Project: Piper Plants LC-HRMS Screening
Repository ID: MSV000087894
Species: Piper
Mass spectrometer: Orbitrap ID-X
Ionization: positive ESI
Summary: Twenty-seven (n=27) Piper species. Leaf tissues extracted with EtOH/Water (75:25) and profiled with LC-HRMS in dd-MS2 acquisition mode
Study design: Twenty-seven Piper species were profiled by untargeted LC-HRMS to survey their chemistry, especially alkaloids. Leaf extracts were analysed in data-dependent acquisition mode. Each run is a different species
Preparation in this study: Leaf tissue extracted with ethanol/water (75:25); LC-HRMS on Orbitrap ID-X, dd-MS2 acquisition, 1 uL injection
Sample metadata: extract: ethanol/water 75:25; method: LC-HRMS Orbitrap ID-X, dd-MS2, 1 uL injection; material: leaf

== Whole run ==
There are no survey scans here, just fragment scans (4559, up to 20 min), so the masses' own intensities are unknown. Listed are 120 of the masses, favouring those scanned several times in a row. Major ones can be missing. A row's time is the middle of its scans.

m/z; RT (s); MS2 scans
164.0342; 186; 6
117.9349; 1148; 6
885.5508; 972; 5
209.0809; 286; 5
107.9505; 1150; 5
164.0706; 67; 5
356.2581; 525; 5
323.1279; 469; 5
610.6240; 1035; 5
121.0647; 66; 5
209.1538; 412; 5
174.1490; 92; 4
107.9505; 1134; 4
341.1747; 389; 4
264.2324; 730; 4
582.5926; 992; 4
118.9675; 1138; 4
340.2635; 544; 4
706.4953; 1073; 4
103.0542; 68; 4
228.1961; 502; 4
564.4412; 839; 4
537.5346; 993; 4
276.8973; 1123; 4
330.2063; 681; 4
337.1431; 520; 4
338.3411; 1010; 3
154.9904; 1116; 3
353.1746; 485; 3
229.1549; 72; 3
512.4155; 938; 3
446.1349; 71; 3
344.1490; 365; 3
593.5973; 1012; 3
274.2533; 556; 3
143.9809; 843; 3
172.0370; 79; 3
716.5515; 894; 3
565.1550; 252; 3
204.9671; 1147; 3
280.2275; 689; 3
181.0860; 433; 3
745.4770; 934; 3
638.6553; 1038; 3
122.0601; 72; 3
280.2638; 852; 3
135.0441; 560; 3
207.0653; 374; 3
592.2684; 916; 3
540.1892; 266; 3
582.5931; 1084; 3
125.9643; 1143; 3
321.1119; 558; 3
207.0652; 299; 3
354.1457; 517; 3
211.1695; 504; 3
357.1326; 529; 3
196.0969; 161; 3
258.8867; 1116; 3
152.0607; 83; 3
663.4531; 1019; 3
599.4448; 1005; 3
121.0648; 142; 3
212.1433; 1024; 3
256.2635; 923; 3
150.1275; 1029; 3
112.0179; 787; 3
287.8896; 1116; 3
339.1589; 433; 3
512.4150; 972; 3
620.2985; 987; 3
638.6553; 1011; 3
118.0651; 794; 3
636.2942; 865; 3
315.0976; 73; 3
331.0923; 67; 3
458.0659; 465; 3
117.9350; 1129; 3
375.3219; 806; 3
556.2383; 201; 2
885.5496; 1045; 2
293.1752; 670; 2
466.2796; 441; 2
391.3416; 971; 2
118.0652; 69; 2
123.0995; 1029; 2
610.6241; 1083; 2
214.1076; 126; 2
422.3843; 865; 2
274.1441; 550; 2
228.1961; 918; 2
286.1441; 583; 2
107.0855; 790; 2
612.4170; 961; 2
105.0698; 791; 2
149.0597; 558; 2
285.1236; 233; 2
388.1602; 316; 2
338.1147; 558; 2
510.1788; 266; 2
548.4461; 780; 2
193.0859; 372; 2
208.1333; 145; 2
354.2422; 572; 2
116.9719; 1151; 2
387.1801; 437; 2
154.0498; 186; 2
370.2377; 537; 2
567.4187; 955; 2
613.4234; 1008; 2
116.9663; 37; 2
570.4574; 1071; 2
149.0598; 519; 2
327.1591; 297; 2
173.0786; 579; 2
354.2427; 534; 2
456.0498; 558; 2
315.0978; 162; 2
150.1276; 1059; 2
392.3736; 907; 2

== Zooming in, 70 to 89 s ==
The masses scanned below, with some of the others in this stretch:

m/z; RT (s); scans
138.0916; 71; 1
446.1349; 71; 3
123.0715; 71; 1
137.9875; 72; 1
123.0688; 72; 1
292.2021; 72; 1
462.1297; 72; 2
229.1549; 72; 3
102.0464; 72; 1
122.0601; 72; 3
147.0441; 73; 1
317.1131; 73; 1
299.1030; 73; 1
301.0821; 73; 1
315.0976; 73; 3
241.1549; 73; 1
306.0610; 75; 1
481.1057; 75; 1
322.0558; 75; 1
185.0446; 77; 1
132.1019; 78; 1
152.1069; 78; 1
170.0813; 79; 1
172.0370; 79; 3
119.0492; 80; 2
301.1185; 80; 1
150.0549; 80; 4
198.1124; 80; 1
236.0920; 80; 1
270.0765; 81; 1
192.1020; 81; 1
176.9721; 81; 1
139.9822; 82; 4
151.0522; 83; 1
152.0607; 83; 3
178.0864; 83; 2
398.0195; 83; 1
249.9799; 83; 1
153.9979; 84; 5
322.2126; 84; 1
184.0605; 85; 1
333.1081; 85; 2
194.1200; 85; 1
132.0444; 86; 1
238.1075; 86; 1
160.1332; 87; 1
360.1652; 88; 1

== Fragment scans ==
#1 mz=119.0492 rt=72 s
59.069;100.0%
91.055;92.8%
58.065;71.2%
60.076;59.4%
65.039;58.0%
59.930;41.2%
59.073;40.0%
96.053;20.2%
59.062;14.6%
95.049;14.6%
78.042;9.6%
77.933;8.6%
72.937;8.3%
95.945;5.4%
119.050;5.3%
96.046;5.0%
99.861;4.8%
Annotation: Ion formula C8H7O+; adduct and structure open. Much of the strong signal is not assigned to this ion.

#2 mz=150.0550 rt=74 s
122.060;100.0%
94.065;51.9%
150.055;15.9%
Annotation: Ion formula C8H8NO2+; adduct and structure open.
Peak formulas, by exact mass:
  150.055 = C8H8NO2+ precursor
  122.060 = C7H8NO+ (CO lost)
  94.065 = C6H8N+ (C2O2 lost)

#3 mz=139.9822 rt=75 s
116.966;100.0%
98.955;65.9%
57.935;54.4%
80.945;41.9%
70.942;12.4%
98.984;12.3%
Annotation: Reads as inorganic or metal-containing ion.

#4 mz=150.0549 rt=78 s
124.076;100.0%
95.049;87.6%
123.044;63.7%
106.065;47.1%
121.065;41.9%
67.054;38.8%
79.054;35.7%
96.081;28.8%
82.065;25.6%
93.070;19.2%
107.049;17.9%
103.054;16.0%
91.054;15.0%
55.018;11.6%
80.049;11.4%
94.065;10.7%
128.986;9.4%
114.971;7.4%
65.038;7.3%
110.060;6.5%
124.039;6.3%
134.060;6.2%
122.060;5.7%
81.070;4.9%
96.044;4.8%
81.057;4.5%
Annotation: Ion formula C8H8NO2+; adduct and structure open.
Peak formulas, by exact mass:
  124.039 = C6H6NO2+ (C2H2 lost)
  123.044 = C7H7O2+ (HCN lost)
  122.060 = C7H8NO+ (CO lost)
  107.049 = C7H7O+ (HNCO lost)
  106.065 = C7H8N+ (CO2 lost)
  96.044 = C5H6NO+ (C3H2O lost)
  95.049 = C6H7O+ (C2HNO lost)
  94.065 = C6H8N+ (C2O2 lost)
  91.054 = C7H7+ (CHNO2 lost)
  80.049 = C5H6N+ (C3H2O2 lost)
  79.054 = C6H7+ (C2HNO2 lost)
  67.054 = C5H7+ (C3HNO2 lost)
  65.038 = C5H5+ (C3H3NO2 lost)
  55.018 = C3H3O+ (C5H5NO lost)

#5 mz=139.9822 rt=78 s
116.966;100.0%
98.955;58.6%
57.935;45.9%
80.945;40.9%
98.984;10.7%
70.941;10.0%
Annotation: Reads as inorganic or metal-containing ion.

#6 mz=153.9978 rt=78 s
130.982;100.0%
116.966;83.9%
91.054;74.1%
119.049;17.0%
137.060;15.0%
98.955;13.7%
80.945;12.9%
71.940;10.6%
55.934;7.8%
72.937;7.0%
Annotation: Reads as inorganic or metal-containing ion.

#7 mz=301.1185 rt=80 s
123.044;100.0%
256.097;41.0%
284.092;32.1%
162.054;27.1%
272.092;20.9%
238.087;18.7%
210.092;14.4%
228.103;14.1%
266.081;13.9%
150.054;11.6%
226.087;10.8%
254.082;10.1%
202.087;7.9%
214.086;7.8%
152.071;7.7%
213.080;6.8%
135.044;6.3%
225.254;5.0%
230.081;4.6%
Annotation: Best ion formula, uncertain: C16H17N2O4+.
Peak formulas, by exact mass:
  284.092 = C16H14NO4+ (NH3 lost)
  272.092 = C15H14NO4+ (CH3N lost)
  266.081 = C16H12NO3+ (H2O + NH3 lost)
  256.097 = C15H14NO3+ (CH3NO lost)
  238.087 = C15H12NO2+ (CH5NO2 lost)
  230.081 = C13H12NO3+ (C3H5NO lost)
  226.087 = C14H12NO2+ (C2H5NO2 lost)
  214.086 = C13H12NO2+ (C3H5NO2 lost)
  210.092 = C14H12NO+ (C2H5NO3 lost)
  162.054 = C9H8NO2+
  152.071 = C8H10NO2+
  150.054 = C8H8NO2+
  135.044 = C8H7O2+
  123.044 = C7H7O2+
Candidates for C16H16N2O4 [M+H]+, with the chance of each:
  O=CNc1c(O)ccc2c1CNCC2c1ccc(O)c(O)c1 0.07
  NC(=Cc1cccc(O)c1O)C(N)=Cc1cccc(O)c1O 0.04
  O=C(O)C1CC(C=CN2CCc3cc(O)c(O)cc32)=CC=N1 0.04
  NC(=Cc1ccc(O)cc1O)C(N)=Cc1ccc(O)cc1O 0.04
  not listed 0.81

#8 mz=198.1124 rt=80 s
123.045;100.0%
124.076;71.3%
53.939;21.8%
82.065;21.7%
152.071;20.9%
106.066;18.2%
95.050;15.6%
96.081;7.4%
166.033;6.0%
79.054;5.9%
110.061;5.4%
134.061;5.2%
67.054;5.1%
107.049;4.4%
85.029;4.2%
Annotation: Ion C10H16NO3+, likely [M+H]+ of C10H15NO3; structure open.
Peak formulas, by exact mass:
  124.076 = C7H10NO+ (C3H6O2 lost)
  123.045 = C7H7O2+ (C3H9NO lost)
  110.061 = C6H8NO+ (C4H8O2 lost)
  107.049 = C7H7O+ (C3H9NO2 lost)
  106.066 = C7H8N+ (C3H8O3 lost)
  96.081 = C6H10N+
  95.050 = C6H7O+
  85.029 = C4H5O2+
  82.065 = C5H8N+
  79.054 = C6H7+
  67.054 = C5H7+

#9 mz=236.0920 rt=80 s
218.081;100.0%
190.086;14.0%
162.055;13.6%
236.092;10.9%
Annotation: Ion C12H14NO4+, likely [M+H]+ of C12H13NO4; structure open.
Peak formulas, by exact mass:
  236.092 = C12H14NO4+ precursor
  218.081 = C12H12NO3+ (H2O lost)
  190.086 = C11H12NO2+ (CH2O2 lost)
  162.055 = C9H8NO2+ (C3H6O2 lost)

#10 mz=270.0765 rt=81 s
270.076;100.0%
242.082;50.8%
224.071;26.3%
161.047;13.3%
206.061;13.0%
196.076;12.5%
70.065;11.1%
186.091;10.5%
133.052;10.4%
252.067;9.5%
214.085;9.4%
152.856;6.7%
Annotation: Ion C15H12NO4+, likely [M+H]+ of C15H11NO4; structure open.

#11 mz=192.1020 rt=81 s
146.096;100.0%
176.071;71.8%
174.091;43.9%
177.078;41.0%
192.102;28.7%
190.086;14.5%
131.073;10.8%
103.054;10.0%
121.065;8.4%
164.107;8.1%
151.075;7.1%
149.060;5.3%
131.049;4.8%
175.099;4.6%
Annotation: Ion formula C11H14NO2+; adduct and structure open.
Peak formulas, by exact mass:
  192.102 = C11H14NO2+ precursor
  177.078 = C10H11NO2+•
  176.071 = C10H10NO2+ (CH4 lost)
  174.091 = C11H12NO+ (H2O lost)
  164.107 = C10H14NO+ (CO lost)
  151.075 = C9H11O2+ (C2H3N lost)
  149.060 = C9H9O2+ (C2H5N lost)
  146.096 = C10H12N+ (CH2O2 lost)
  131.073 = C9H9N+•
  131.049 = C9H7O+ (C2H7NO lost)
  121.065 = C8H9O+ (C3H5NO lost)
  103.054 = C8H7+ (C3H7NO2 lost)

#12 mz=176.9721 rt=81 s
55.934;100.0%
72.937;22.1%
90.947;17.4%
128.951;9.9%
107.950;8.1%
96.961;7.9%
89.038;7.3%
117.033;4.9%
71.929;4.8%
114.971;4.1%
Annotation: Reads as inorganic or metal-containing ion.

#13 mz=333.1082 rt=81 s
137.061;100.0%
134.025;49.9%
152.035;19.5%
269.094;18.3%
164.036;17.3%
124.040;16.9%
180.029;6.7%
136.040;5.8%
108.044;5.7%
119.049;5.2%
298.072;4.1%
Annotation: Ion formula C16H17N2O6+; adduct and structure open. Another ion of the same compound would help confirm this.

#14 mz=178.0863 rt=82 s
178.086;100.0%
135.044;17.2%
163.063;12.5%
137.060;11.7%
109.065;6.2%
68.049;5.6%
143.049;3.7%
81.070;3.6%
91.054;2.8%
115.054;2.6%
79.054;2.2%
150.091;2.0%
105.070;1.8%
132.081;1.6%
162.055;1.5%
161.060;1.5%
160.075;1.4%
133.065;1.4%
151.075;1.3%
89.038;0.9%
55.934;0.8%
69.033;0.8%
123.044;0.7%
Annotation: Ion formula C10H12NO2+; adduct and structure open.
Peak formulas, by exact mass:
  178.086 = C10H12NO2+ precursor
  163.063 = C9H9NO2+•
  162.055 = C9H8NO2+ (CH4 lost)
  161.060 = C10H9O2+ (NH3 lost)
  160.075 = C10H10NO+ (H2O lost)
  151.075 = C9H11O2+ (HCN lost)
  150.091 = C9H12NO+ (CO lost)
  143.049 = C10H7O+ (H2O + NH3 lost)
  137.060 = C8H9O2+ (C2H3N lost)
  135.044 = C8H7O2+ (C2H5N lost)
  133.065 = C9H9O+ (CH3NO lost)
  132.081 = C9H10N+ (CH2O2 lost)
  123.044 = C7H7O2+ (C3H5N lost)
  115.054 = C9H7+ (CH5NO2 lost)
  109.065 = C7H9O+ (C3H3NO lost)
  105.070 = C8H9+ (C2H3NO2 lost)
  91.054 = C7H7+ (C3H5NO2 lost)
  89.038 = C7H5+ (C3H7NO2 lost)
  81.070 = C6H9+ (C4H3NO2 lost)
  79.054 = C6H7+ (C4H5NO2 lost)
  69.033 = C4H5O+
  68.049 = C4H6N+

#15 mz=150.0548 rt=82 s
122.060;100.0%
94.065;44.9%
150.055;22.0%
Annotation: Ion formula C8H8NO2+; adduct and structure open.
Peak formulas, by exact mass:
  150.055 = C8H8NO2+ precursor
  122.060 = C7H8NO+ (CO lost)
  94.065 = C6H8N+ (C2O2 lost)
Candidates for C8H9NO3 [M+H-H2O]+, with the chance of each:
  Pyridoxal, Cc1ncc(CO)c(C=O)c1O 0.16
  not listed 0.84

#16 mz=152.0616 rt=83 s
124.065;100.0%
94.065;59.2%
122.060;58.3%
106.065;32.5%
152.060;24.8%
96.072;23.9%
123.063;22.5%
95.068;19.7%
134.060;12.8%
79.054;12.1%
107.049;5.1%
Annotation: Ion formula C8H8NO2+; adduct and structure open. The selected precursor is its M+2 isotope peak.

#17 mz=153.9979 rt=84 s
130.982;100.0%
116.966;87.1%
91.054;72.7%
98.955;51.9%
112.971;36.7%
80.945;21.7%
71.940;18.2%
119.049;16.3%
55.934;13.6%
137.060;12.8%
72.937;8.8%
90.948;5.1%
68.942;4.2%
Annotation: Reads as inorganic or metal-containing ion.

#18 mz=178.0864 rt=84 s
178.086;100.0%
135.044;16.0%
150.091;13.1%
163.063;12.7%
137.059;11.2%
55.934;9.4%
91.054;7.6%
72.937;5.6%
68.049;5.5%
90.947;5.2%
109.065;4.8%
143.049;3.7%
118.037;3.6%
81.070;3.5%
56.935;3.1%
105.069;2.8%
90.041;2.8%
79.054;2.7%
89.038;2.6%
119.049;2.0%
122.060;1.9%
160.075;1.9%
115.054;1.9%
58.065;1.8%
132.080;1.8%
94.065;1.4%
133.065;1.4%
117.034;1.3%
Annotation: Ion formula C10H12NO2+; adduct and structure open.
Peak formulas, by exact mass:
  178.086 = C10H12NO2+ precursor
  163.063 = C9H9NO2+•
  160.075 = C10H10NO+ (H2O lost)
  150.091 = C9H12NO+ (CO lost)
  143.049 = C10H7O+ (H2O + NH3 lost)
  137.059 = C8H9O2+ (C2H3N lost)
  135.044 = C8H7O2+ (C2H5N lost)
  133.065 = C9H9O+ (CH3NO lost)
  132.080 = C9H10N+ (CH2O2 lost)
  122.060 = C7H8NO+ (C3H4O lost)
  119.049 = C8H7O+ (C2H5NO lost)
  117.034 = C8H5O+ (C2H7NO lost)
  115.054 = C9H7+ (CH5NO2 lost)
  109.065 = C7H9O+ (C3H3NO lost)
  105.069 = C8H9+ (C2H3NO2 lost)
  94.065 = C6H8N+ (C4H4O2 lost)
  91.054 = C7H7+ (C3H5NO2 lost)
  89.038 = C7H5+ (C3H7NO2 lost)
  81.070 = C6H9+ (C4H3NO2 lost)
  79.054 = C6H7+ (C4H5NO2 lost)
  68.049 = C4H6N+
  58.065 = C3H8N+

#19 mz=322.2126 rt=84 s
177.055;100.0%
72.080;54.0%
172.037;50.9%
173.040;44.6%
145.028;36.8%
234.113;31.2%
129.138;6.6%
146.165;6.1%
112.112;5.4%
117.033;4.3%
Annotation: Ion C17H28N3O3+, likely [M+H]+ of C17H27N3O3; structure open.
Peak formulas, by exact mass:
  234.113 = C13H16NO3+ (C4H12N2 lost)
  177.055 = C10H9O3+
  146.165 = C7H20N3+
  145.028 = C9H5O2+
  129.138 = C7H17N2+
  117.033 = C8H5O+
  112.112 = C7H14N+
  72.080 = C4H10N+
Candidates for C17H27N3O3 [M+H]+, with the chance of each:
  COc1cc(C=CC(=O)NCCCNCCCCN)ccc1O (in silico) 0.18
  COc1cc(C=CC(=O)NCCCCNCCCN)ccc1O 0.16
  not listed 0.66

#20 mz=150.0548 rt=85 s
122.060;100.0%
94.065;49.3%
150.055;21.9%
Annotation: Ion formula C8H8NO2+; adduct and structure open.
Peak formulas, by exact mass:
  150.055 = C8H8NO2+ precursor
  122.060 = C7H8NO+ (CO lost)
  94.065 = C6H8N+ (C2O2 lost)

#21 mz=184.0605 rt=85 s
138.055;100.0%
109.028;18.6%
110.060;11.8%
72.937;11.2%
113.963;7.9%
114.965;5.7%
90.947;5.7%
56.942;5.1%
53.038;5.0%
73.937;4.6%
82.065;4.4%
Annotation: Ion formula C8H10NO4+; adduct and structure open.
Peak formulas, by exact mass:
  138.055 = C7H8NO2+ (CH2O2 lost)
  110.060 = C6H8NO+ (C2H2O3 lost)
  109.028 = C6H5O2+ (C2H5NO2 lost)
  82.065 = C5H8N+
  53.038 = C4H5+
Candidates for C8H9NO4 [M+H]+, with the chance of each:
  2-(4-methyl-2,6-dioxo-3H-pyridin-1-yl)acetic acid, CC1=CC(=O)N(CC(=O)O)C(=O)C1 0.14
  not listed 0.86

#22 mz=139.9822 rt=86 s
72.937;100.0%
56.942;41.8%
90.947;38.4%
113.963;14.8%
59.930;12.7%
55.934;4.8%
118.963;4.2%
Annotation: Reads as inorganic or metal-containing ion.

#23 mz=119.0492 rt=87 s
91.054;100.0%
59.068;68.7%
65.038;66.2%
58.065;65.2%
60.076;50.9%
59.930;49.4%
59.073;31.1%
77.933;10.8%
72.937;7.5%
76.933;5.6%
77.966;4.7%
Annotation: Ion formula C8H7O+; adduct and structure open. Possibly formed in the source. Much of the strong signal is not assigned to this ion.

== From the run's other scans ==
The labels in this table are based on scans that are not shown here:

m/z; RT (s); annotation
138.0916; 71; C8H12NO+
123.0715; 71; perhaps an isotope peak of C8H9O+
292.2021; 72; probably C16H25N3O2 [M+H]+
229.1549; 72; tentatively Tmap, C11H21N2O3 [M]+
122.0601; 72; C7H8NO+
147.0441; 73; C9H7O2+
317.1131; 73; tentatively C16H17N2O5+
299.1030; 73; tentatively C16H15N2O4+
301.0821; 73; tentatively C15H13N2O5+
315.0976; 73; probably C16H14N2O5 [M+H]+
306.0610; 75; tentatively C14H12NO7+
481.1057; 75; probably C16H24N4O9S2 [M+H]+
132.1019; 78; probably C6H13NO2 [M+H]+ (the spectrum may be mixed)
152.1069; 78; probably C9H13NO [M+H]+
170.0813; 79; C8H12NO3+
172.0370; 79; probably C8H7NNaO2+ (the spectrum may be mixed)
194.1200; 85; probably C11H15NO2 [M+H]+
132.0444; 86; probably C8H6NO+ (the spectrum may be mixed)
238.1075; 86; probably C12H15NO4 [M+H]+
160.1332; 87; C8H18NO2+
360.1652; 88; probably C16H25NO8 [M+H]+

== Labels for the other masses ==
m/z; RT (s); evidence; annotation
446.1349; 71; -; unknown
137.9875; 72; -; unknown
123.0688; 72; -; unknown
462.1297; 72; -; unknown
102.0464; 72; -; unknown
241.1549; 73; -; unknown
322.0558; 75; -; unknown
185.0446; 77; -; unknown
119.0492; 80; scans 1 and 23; probably C8H7O+ (the spectrum may be mixed)
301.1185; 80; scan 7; tentatively C16H17N2O4+
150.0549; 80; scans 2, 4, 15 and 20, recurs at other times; C8H8NO2+ (perhaps background, or a peak's tail)
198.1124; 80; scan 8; probably C10H15NO3 [M+H]+
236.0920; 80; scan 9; probably C12H13NO4 [M+H]+
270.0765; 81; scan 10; probably C15H11NO4 [M+H]+
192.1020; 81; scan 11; C11H14NO2+
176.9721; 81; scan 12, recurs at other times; probably an inorganic or metal-containing ion (perhaps background, or a peak's tail)
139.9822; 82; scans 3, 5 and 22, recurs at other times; probably an inorganic or metal-containing ion (perhaps background, or a peak's tail)
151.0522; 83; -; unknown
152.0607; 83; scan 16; perhaps an isotope peak of C8H8NO2+
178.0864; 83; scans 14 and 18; C10H12NO2+
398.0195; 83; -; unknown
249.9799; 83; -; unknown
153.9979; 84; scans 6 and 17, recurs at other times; probably an inorganic or metal-containing ion (perhaps background, or a peak's tail)
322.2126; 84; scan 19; probably C17H27N3O3 [M+H]+
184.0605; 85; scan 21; C8H10NO4+
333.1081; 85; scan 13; probably C16H17N2O6+